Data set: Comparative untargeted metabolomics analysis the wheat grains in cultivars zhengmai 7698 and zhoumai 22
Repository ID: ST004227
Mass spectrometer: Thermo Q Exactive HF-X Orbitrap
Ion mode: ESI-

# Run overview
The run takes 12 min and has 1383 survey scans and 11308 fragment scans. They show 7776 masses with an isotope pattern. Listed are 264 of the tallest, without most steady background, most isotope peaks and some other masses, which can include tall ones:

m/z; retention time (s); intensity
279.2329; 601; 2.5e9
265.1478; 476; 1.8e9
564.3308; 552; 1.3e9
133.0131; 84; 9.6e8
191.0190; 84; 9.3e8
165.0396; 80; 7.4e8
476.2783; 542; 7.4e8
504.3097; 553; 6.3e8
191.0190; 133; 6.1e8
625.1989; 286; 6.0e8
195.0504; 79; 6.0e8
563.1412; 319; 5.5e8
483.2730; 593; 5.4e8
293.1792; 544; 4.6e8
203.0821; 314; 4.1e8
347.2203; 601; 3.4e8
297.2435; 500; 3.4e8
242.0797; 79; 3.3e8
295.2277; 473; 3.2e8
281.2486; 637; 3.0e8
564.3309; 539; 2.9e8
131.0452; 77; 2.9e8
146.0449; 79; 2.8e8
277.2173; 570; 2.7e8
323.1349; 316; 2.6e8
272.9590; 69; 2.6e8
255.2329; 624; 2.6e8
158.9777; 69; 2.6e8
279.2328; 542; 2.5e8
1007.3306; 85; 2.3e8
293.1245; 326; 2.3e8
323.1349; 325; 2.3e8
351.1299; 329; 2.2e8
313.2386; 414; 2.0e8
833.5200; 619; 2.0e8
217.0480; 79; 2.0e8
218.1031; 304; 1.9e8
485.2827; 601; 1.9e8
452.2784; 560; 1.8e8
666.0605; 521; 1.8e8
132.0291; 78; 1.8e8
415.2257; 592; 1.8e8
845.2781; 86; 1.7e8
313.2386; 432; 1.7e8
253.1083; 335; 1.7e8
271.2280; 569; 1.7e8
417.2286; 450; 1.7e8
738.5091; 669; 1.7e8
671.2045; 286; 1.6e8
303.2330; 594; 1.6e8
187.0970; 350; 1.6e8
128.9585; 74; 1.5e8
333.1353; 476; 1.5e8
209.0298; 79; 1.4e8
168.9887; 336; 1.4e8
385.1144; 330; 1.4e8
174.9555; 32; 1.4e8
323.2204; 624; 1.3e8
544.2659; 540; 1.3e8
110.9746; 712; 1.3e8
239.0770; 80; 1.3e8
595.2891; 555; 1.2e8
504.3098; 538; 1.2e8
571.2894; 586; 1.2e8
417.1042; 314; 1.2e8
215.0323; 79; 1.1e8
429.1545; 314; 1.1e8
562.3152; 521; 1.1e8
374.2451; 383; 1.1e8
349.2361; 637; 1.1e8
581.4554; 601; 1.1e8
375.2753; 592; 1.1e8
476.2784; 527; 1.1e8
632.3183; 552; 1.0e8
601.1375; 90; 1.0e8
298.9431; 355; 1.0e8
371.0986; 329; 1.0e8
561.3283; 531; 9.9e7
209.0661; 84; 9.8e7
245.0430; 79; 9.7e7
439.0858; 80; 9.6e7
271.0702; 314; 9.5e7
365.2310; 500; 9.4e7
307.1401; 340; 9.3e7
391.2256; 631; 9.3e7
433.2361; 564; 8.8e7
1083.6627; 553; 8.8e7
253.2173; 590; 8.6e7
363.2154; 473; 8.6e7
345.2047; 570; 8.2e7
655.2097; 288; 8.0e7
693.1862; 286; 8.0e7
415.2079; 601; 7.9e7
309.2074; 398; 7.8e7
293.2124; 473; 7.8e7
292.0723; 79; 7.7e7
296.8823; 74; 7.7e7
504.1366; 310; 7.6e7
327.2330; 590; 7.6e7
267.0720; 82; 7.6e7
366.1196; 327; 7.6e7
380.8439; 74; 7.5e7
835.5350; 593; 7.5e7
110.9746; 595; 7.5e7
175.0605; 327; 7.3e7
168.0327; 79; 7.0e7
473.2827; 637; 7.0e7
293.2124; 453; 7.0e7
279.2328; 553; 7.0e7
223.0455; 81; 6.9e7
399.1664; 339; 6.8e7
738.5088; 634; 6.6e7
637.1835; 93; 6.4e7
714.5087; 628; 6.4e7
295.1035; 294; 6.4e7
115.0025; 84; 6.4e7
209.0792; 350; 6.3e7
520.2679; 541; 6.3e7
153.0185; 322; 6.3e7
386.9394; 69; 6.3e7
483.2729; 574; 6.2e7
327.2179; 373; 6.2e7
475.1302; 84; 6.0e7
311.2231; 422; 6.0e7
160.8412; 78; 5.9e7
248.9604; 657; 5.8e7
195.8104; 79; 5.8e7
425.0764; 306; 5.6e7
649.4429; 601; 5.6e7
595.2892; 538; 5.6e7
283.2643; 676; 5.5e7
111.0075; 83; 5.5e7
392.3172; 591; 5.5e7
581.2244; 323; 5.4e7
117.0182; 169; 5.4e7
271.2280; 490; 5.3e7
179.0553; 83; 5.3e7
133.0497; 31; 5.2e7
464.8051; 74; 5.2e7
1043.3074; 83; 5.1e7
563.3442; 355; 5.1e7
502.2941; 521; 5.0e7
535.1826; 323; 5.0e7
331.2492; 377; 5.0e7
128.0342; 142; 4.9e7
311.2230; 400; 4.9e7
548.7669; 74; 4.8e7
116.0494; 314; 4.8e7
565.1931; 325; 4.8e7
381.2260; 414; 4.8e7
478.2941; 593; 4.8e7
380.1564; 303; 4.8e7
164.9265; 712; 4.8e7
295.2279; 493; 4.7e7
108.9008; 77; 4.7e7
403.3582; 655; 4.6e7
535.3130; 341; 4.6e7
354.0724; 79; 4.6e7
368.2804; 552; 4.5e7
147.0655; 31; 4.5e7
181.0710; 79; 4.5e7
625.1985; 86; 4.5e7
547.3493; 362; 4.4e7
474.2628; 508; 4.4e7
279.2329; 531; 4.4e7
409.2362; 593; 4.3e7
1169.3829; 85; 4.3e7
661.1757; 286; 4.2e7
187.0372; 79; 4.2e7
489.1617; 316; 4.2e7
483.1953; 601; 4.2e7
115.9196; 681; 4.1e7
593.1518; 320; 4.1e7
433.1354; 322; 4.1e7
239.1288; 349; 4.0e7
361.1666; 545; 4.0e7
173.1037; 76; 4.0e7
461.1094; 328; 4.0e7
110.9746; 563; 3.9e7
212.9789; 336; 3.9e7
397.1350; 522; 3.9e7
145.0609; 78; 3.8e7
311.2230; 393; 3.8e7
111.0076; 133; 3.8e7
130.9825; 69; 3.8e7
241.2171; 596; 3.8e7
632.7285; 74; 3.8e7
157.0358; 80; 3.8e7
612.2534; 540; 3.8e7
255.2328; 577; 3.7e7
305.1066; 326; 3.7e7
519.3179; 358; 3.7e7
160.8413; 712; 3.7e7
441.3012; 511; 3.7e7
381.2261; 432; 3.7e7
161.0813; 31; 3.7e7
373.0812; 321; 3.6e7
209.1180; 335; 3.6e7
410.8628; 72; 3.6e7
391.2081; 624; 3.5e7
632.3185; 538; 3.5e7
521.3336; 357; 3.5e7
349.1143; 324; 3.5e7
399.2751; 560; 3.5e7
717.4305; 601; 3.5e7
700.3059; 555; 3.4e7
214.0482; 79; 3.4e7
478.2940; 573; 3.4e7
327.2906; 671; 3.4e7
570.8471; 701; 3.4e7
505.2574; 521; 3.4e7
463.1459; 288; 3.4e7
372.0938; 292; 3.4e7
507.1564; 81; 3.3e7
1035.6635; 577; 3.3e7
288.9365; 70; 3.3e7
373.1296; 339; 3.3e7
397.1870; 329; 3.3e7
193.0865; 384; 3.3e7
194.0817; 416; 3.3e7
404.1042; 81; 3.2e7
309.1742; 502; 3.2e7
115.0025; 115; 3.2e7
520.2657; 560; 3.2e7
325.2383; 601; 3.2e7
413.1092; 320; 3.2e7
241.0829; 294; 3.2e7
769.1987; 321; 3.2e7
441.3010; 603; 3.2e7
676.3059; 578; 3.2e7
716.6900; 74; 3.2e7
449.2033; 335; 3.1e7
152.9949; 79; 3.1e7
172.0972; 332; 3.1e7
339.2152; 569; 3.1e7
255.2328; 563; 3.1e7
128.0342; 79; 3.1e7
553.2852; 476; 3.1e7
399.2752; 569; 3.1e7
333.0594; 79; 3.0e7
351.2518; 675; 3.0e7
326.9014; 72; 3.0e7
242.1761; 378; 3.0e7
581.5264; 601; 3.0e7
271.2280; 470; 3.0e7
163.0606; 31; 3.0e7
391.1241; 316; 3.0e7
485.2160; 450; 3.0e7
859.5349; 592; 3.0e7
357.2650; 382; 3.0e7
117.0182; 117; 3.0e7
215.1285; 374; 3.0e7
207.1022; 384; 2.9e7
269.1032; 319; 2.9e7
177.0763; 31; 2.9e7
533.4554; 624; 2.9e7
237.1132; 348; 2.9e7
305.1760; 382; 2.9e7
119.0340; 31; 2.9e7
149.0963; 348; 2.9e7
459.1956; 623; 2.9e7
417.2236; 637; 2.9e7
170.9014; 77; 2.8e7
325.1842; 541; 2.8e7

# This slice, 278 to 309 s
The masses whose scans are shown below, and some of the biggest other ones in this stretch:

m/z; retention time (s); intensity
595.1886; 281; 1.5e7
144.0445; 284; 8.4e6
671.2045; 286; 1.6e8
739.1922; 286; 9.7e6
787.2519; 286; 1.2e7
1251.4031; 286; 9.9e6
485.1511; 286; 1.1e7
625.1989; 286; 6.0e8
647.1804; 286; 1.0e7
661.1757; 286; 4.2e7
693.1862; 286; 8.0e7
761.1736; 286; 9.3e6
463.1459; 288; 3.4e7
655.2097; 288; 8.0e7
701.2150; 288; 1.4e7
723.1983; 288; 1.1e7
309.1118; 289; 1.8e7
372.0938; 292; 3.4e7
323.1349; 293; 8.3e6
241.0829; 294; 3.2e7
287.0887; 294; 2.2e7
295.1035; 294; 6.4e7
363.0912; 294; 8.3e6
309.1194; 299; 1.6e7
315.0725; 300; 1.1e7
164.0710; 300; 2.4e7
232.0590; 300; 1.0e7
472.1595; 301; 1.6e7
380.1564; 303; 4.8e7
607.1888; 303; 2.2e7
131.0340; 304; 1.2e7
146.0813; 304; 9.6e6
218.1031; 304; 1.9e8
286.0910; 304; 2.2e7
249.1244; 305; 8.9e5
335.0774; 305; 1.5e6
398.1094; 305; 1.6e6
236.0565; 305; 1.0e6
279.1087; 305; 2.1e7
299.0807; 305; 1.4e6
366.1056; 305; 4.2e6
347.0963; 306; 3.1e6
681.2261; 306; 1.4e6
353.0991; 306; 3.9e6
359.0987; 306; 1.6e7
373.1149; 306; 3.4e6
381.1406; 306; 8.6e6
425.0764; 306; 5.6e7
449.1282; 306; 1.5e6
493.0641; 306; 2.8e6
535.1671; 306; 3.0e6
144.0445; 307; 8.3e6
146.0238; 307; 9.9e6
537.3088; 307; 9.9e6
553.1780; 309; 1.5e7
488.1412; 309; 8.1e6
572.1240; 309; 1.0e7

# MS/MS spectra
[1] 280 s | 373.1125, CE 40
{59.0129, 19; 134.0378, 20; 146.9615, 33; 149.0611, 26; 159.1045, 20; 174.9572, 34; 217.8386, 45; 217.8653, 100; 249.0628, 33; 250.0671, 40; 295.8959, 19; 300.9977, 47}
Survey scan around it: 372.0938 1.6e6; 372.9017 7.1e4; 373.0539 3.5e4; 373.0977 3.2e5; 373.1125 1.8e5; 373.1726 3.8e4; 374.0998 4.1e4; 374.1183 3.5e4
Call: Tentative composition C16H21O10-. This scan alone may not settle the call. Much of the strong signal is not assigned to this ion. The spectrum may be mixed.

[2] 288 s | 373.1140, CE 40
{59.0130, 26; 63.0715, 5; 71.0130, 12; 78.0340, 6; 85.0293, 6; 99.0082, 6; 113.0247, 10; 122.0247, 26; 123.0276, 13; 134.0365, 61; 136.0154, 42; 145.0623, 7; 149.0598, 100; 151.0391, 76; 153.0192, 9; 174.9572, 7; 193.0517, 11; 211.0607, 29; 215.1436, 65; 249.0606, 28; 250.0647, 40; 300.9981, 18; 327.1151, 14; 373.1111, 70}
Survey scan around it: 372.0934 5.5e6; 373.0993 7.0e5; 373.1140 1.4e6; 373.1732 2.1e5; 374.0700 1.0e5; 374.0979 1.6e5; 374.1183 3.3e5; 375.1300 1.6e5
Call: The ion is C16H21O10-. Estimated probability 1.00.
Fragment ions: 59.0130: C2H3O2-; 71.0130: C3H3O2-; 85.0293: C4H5O2-; 99.0082: C4H3O3-; 113.0247: C5H5O3-; 134.0365: C8H6O2-•; 136.0154: C7H4O3-•; 149.0598: C9H9O2-; 151.0391: C8H7O3-; 153.0192: C7H5O4-; 211.0607: C10H11O5-; 249.0606: C9H13O8-; 373.1111: C16H21O10- (precursor)

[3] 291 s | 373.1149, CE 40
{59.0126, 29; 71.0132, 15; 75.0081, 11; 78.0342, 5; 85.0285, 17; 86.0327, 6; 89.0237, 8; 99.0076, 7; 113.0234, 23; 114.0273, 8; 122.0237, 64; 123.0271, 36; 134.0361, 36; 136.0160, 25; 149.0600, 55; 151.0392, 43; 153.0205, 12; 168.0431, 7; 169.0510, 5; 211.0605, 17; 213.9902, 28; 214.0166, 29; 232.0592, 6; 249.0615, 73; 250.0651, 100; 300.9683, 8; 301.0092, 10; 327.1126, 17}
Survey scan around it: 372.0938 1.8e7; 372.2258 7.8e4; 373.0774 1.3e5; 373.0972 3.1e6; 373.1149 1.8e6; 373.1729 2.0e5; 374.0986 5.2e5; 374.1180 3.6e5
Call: Tentative composition C16H21O10-. This scan alone may not settle the call. The spectrum may be mixed.

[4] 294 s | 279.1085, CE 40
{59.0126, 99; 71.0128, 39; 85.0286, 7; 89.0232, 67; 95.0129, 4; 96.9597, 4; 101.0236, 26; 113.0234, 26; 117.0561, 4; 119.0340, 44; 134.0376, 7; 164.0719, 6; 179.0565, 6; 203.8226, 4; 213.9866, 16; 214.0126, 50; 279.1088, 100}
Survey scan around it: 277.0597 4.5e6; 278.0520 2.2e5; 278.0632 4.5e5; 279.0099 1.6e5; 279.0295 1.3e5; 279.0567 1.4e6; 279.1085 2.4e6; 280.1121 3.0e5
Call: Formula: undetermined. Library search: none. The spectrum may be mixed.

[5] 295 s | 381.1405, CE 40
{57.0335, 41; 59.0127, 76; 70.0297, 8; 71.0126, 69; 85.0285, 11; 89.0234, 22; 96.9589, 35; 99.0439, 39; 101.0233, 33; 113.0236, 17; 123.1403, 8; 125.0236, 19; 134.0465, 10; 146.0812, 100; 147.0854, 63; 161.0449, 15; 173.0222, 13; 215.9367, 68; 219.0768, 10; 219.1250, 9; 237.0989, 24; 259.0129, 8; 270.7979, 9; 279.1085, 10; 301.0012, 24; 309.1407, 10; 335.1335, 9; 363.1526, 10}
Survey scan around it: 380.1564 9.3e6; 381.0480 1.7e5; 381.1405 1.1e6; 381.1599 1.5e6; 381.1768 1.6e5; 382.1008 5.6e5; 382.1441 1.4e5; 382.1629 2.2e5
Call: The ion is C15H25O11-. The spectrum may be mixed.

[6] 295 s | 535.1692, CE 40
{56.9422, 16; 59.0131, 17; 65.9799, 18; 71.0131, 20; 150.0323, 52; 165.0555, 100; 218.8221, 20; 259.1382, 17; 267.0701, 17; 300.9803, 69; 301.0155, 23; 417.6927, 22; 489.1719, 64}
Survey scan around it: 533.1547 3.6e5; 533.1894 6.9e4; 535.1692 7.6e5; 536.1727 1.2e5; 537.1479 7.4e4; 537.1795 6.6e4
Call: The ion is C22H31O15-. This scan alone may not settle the call. Much of the strong signal is not assigned to this ion.

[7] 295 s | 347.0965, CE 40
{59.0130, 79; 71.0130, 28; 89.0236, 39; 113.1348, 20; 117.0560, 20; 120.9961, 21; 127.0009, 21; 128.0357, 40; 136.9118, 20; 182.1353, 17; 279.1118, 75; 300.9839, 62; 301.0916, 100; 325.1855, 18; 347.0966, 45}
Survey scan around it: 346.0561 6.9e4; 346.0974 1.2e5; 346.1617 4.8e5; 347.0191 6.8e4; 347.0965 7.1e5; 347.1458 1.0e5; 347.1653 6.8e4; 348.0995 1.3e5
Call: Formula: undetermined. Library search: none.

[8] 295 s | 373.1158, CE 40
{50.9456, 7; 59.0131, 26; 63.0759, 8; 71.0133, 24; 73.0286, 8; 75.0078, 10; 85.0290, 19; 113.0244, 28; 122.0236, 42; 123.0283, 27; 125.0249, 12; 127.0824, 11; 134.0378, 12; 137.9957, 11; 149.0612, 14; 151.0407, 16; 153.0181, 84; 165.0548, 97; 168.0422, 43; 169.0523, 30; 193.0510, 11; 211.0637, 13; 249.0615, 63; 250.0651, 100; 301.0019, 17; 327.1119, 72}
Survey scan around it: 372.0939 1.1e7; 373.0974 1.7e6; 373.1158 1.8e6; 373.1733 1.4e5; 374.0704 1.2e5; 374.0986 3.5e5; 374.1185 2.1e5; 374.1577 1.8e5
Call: Tentative composition C16H21O10-. This scan alone may not settle the call. The spectrum may be mixed.

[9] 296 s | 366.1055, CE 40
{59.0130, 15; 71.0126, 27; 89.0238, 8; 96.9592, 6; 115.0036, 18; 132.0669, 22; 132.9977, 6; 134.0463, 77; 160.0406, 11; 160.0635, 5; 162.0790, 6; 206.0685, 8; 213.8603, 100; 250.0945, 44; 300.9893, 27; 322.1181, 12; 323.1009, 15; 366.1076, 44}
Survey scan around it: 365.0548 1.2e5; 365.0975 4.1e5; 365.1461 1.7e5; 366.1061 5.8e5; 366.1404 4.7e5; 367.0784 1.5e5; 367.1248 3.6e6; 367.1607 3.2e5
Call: Ion C14H16N5O7-, likely [M-H]- of C14H17N5O7; structure open. The spectrum may be mixed.

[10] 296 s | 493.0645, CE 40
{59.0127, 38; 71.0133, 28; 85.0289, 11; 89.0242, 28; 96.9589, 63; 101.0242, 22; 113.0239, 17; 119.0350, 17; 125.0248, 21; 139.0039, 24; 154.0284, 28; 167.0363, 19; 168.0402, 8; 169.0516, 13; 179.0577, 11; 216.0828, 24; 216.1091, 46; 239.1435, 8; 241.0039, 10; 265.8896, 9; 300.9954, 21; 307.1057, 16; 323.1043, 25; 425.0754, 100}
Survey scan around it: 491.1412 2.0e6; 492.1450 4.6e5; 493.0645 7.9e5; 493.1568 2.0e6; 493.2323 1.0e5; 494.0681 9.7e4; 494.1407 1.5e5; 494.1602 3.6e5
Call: Formula: undetermined. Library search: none. The spectrum may be mixed.

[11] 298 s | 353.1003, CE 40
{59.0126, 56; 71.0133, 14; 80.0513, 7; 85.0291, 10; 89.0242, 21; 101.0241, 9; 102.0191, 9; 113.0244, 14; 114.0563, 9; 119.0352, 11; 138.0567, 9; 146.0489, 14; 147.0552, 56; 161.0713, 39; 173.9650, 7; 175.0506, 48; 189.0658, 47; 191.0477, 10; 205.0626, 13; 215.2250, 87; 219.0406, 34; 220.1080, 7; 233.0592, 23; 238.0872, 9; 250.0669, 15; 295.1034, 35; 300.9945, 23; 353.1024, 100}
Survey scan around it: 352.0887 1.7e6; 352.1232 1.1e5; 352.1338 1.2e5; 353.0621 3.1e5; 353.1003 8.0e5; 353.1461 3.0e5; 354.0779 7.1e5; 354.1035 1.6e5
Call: Formula: undetermined. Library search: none. The spectrum may be mixed.

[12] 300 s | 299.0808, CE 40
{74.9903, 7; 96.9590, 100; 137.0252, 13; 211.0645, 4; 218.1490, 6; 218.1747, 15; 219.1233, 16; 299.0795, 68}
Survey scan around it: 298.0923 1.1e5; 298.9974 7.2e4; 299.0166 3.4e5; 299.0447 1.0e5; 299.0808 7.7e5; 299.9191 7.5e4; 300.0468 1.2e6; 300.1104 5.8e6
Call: Tentative composition C10H19O8S-. Estimated probability 0.62.
Fragment ions: 74.9903: C2H3OS-; 96.9590: HO4S-; 219.1233: C10H19O5-; 299.0795: C10H19O8S- (precursor)

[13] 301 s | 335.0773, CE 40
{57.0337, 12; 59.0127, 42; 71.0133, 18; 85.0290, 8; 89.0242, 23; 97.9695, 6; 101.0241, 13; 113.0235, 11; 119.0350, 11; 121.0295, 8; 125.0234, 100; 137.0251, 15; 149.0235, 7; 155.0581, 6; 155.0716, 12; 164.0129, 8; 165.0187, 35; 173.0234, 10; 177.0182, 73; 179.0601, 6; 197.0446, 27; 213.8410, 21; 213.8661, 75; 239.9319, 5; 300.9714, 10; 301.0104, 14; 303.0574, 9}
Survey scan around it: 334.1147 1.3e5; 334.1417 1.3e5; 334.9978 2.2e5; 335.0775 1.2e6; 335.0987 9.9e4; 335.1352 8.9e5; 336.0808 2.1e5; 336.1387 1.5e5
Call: Tentative composition C16H15O8-. Estimated probability 0.67. The spectrum may be mixed.
Fragment ions: 57.0337: C3H5O-; 59.0127: C2H3O2-; 71.0133: C3H3O2-; 85.0290: C4H5O2-; 89.0242: C3H5O3-; 101.0241: C4H5O3-; 113.0235: C5H5O3-; 119.0350: C4H7O4-; 121.0295: C7H5O2-; 125.0234: C6H5O3-; 149.0235: C8H5O3-; 165.0187: C8H5O4-; 177.0182: C9H5O4-; 197.0446: C9H9O5-

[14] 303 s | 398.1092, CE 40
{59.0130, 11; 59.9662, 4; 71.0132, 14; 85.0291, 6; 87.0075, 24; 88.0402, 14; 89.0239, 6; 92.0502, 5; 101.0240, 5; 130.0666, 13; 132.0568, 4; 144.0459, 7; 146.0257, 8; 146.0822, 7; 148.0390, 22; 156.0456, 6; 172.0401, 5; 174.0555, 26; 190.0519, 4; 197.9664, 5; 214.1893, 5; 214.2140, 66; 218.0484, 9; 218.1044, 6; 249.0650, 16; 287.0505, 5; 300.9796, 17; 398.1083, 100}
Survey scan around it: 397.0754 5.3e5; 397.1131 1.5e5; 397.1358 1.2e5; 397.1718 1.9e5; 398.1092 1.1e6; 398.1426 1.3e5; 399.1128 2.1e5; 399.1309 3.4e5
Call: The ion is C17H20NO10-.

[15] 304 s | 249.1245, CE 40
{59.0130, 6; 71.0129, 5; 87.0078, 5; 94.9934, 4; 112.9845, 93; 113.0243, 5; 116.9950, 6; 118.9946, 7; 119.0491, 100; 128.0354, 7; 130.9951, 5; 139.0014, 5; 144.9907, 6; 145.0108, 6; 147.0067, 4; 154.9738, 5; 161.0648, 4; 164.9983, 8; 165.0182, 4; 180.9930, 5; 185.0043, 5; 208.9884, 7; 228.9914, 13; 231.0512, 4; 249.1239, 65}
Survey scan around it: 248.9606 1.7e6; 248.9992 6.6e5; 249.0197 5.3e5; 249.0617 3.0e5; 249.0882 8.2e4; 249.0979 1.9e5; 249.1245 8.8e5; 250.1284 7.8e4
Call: Formula: undetermined. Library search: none. The spectrum may be mixed.

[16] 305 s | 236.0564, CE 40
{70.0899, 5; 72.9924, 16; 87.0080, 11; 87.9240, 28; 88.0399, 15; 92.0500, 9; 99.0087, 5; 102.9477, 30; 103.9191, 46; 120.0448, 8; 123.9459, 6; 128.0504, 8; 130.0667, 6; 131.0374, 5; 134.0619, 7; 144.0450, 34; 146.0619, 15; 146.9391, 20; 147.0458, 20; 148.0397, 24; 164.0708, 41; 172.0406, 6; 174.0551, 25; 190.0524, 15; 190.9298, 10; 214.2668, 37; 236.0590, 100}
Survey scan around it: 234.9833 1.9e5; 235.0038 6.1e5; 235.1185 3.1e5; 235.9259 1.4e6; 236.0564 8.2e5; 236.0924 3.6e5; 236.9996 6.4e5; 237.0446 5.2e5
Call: Formula: undetermined. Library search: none. The spectrum may be mixed.

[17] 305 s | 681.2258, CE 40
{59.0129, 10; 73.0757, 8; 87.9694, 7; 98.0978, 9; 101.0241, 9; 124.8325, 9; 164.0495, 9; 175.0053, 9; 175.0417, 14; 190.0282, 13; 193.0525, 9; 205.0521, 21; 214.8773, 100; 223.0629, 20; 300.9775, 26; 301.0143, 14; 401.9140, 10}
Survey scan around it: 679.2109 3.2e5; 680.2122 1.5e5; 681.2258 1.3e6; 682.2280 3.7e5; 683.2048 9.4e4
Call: Tentative composition C28H41O19-. This ion alone may not settle the call. Much of the strong signal is not assigned to this ion.

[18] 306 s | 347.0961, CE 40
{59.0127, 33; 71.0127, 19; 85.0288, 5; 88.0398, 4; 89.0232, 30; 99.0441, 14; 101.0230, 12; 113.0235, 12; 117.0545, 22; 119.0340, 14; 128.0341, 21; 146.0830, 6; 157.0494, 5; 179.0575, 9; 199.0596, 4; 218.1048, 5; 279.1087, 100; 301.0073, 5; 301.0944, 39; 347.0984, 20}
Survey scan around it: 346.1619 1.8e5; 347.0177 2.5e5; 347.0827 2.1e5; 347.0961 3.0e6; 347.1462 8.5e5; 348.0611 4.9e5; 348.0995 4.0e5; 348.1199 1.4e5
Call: The ion is C12H20NaO10-. This ion alone may not settle the call.

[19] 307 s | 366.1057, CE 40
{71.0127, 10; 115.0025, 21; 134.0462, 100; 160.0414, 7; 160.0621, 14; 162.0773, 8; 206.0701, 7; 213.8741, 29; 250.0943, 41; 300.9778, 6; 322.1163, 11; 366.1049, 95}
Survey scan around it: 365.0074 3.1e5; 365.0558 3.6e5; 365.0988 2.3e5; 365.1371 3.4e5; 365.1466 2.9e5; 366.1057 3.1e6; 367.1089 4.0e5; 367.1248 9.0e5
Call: The ion is C14H16N5O7-. Estimated probability 1.00. Class: Purine nucleosides.
Fragment ions: 71.0127: C3H3O2-; 115.0025: C4H3O4-; 134.0462: C5H4N5-; 160.0621: C7H6N5-; 162.0773: C7H8N5-; 250.0943: C12H14N2O4-•; 366.1049: C14H16N5O7- (precursor)

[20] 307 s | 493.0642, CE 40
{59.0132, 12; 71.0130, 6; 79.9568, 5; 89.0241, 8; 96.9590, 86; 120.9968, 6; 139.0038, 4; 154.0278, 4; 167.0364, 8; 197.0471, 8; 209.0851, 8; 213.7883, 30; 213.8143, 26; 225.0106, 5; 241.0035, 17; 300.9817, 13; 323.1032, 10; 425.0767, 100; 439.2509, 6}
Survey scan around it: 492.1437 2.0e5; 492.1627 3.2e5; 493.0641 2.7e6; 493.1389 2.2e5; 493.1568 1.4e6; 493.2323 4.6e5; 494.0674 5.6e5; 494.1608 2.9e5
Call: Formula: undetermined. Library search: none.

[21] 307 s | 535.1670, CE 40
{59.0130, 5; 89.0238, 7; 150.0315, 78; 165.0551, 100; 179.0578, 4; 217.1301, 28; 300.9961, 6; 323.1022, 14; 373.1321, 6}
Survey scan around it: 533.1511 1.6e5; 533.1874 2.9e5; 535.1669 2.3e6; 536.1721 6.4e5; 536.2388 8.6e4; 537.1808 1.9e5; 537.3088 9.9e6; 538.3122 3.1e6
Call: The ion is C22H31O15-. Estimated probability 1.00. Class: Organooxygen compounds.
Fragment ions: 59.0130: C2H3O2-; 89.0238: C3H5O3-; 150.0315: C8H6O3-•; 165.0551: C9H9O3-; 373.1321: C13H25O12-

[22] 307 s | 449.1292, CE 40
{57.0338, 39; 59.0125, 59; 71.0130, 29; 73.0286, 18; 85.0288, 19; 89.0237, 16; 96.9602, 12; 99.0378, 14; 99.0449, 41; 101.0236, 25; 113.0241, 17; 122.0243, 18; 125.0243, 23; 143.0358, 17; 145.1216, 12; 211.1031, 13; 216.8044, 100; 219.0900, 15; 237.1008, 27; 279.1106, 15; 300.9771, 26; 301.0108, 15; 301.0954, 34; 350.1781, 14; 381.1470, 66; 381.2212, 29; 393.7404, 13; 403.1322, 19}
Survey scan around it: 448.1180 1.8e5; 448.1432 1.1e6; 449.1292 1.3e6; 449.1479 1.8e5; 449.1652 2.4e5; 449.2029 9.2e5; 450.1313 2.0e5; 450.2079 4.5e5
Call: Formula: undetermined. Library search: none. The spectrum may be mixed.

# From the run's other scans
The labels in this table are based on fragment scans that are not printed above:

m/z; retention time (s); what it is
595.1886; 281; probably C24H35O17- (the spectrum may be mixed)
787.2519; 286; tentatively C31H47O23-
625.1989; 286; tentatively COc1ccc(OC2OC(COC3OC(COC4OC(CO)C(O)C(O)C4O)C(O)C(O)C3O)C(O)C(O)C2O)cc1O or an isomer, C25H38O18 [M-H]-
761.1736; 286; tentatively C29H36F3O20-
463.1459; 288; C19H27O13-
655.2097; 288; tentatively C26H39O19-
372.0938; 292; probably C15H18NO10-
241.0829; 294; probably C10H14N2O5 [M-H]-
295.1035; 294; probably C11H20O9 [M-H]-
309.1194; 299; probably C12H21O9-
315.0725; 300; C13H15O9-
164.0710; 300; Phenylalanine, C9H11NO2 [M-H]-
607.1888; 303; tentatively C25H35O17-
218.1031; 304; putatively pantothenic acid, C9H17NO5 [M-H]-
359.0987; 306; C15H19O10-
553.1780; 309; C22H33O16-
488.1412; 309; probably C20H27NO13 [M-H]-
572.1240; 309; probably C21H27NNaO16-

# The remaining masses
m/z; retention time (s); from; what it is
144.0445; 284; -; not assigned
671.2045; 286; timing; probably [M+HCOO]- of the molecule that gives 625.1989 (C25H38O18)
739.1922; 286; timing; probably [M+CF3COO]- of the molecule that gives 625.1989 (C25H38O18)
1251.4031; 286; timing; probably [2M-H]- of the molecule that gives 625.1989 (C25H38O18)
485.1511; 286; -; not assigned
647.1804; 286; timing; probably [M+Na-2H]- of the molecule that gives 625.1989 (C25H38O18)
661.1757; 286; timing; probably [M+Cl]- of the molecule that gives 625.1989 (C25H38O18)
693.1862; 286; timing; probably [M-H+HCOONa]- of the molecule that gives 625.1989 (C25H38O18)
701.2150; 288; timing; probably [M+HCOO]- of the molecule that gives 655.2097 (tentatively C26H40O19)
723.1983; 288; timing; probably [M-H+HCOONa]- of the molecule that gives 655.2097 (tentatively C26H40O19)
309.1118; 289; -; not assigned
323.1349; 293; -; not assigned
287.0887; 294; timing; probably [M+HCOO]- of the molecule that gives 241.0829 (C10H14N2O5)
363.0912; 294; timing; probably [M-H+HCOONa]- of the molecule that gives 295.1035 (C11H20O9)
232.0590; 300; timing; probably [M-H+HCOONa]- of the molecule that gives 164.0710 (Phenylalanine)
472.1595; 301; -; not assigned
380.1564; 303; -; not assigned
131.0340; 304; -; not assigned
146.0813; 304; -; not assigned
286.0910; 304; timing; probably [M-H+HCOONa]- of the molecule that gives 218.1031 (putatively pantothenic acid)
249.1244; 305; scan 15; not assigned
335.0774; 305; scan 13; tentatively C16H15O8- (the spectrum may be mixed)
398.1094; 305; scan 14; probably C17H20NO10-
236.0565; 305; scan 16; not assigned
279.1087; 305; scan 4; not assigned
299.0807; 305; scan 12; tentatively C10H19O8S-
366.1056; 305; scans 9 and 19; probably C14H17N5O7 [M-H]- (the spectrum may be mixed)
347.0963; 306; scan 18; probably C12H20NaO10-
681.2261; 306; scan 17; tentatively C28H41O19- (the spectrum may be mixed)
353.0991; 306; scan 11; not assigned
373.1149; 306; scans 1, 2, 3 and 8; tentatively C16H21O10- (the spectrum may be mixed)
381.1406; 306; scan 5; probably C15H25O11- (the spectrum may be mixed)
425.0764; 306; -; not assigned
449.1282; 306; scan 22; not assigned
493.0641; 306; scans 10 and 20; not assigned
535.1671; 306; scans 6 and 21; probably C22H31O15- (the spectrum may be mixed)
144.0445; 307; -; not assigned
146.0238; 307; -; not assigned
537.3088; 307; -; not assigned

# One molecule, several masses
- At 286 s, 7 masses probably come from one molecule, tentatively COc1ccc(OC2OC(COC3OC(COC4OC(CO)C(O)C(O)C4O)C(O)C(O)C3O)C(O)C(O)C2O)cc1O or an isomer (C25H38O18): 625.1989 [M-H]-, 671.2045 [M+HCOO]-, 661.1757 [M+Cl]-, 647.1804 [M+Na-2H]-, 693.1862 [M-H+HCOONa]-, 739.1922 [M+CF3COO]- and 1251.4031 [2M-H]-.
- At 288 s, 3 masses probably come from one molecule, C26H40O19: 655.2097 [M-H]-, 701.2150 [M+HCOO]- and 723.1983 [M-H+HCOONa]-.
- At 294 s, 2 masses probably come from one molecule, C10H14N2O5: 241.0829 [M-H]- and 287.0887 [M+HCOO]-.
- At 294 s, 2 masses probably come from one molecule, C11H20O9: 295.1035 [M-H]- and 363.0912 [M-H+HCOONa]-.
- At 300 s, 2 masses probably come from one molecule, Phenylalanine (C9H11NO2): 164.0710 [M-H]- and 232.0590 [M-H+HCOONa]-.
- At 304 s, 2 masses probably come from one molecule, putatively pantothenic acid (C9H17NO5): 218.1031 [M-H]- and 286.0910 [M-H+HCOONa]-.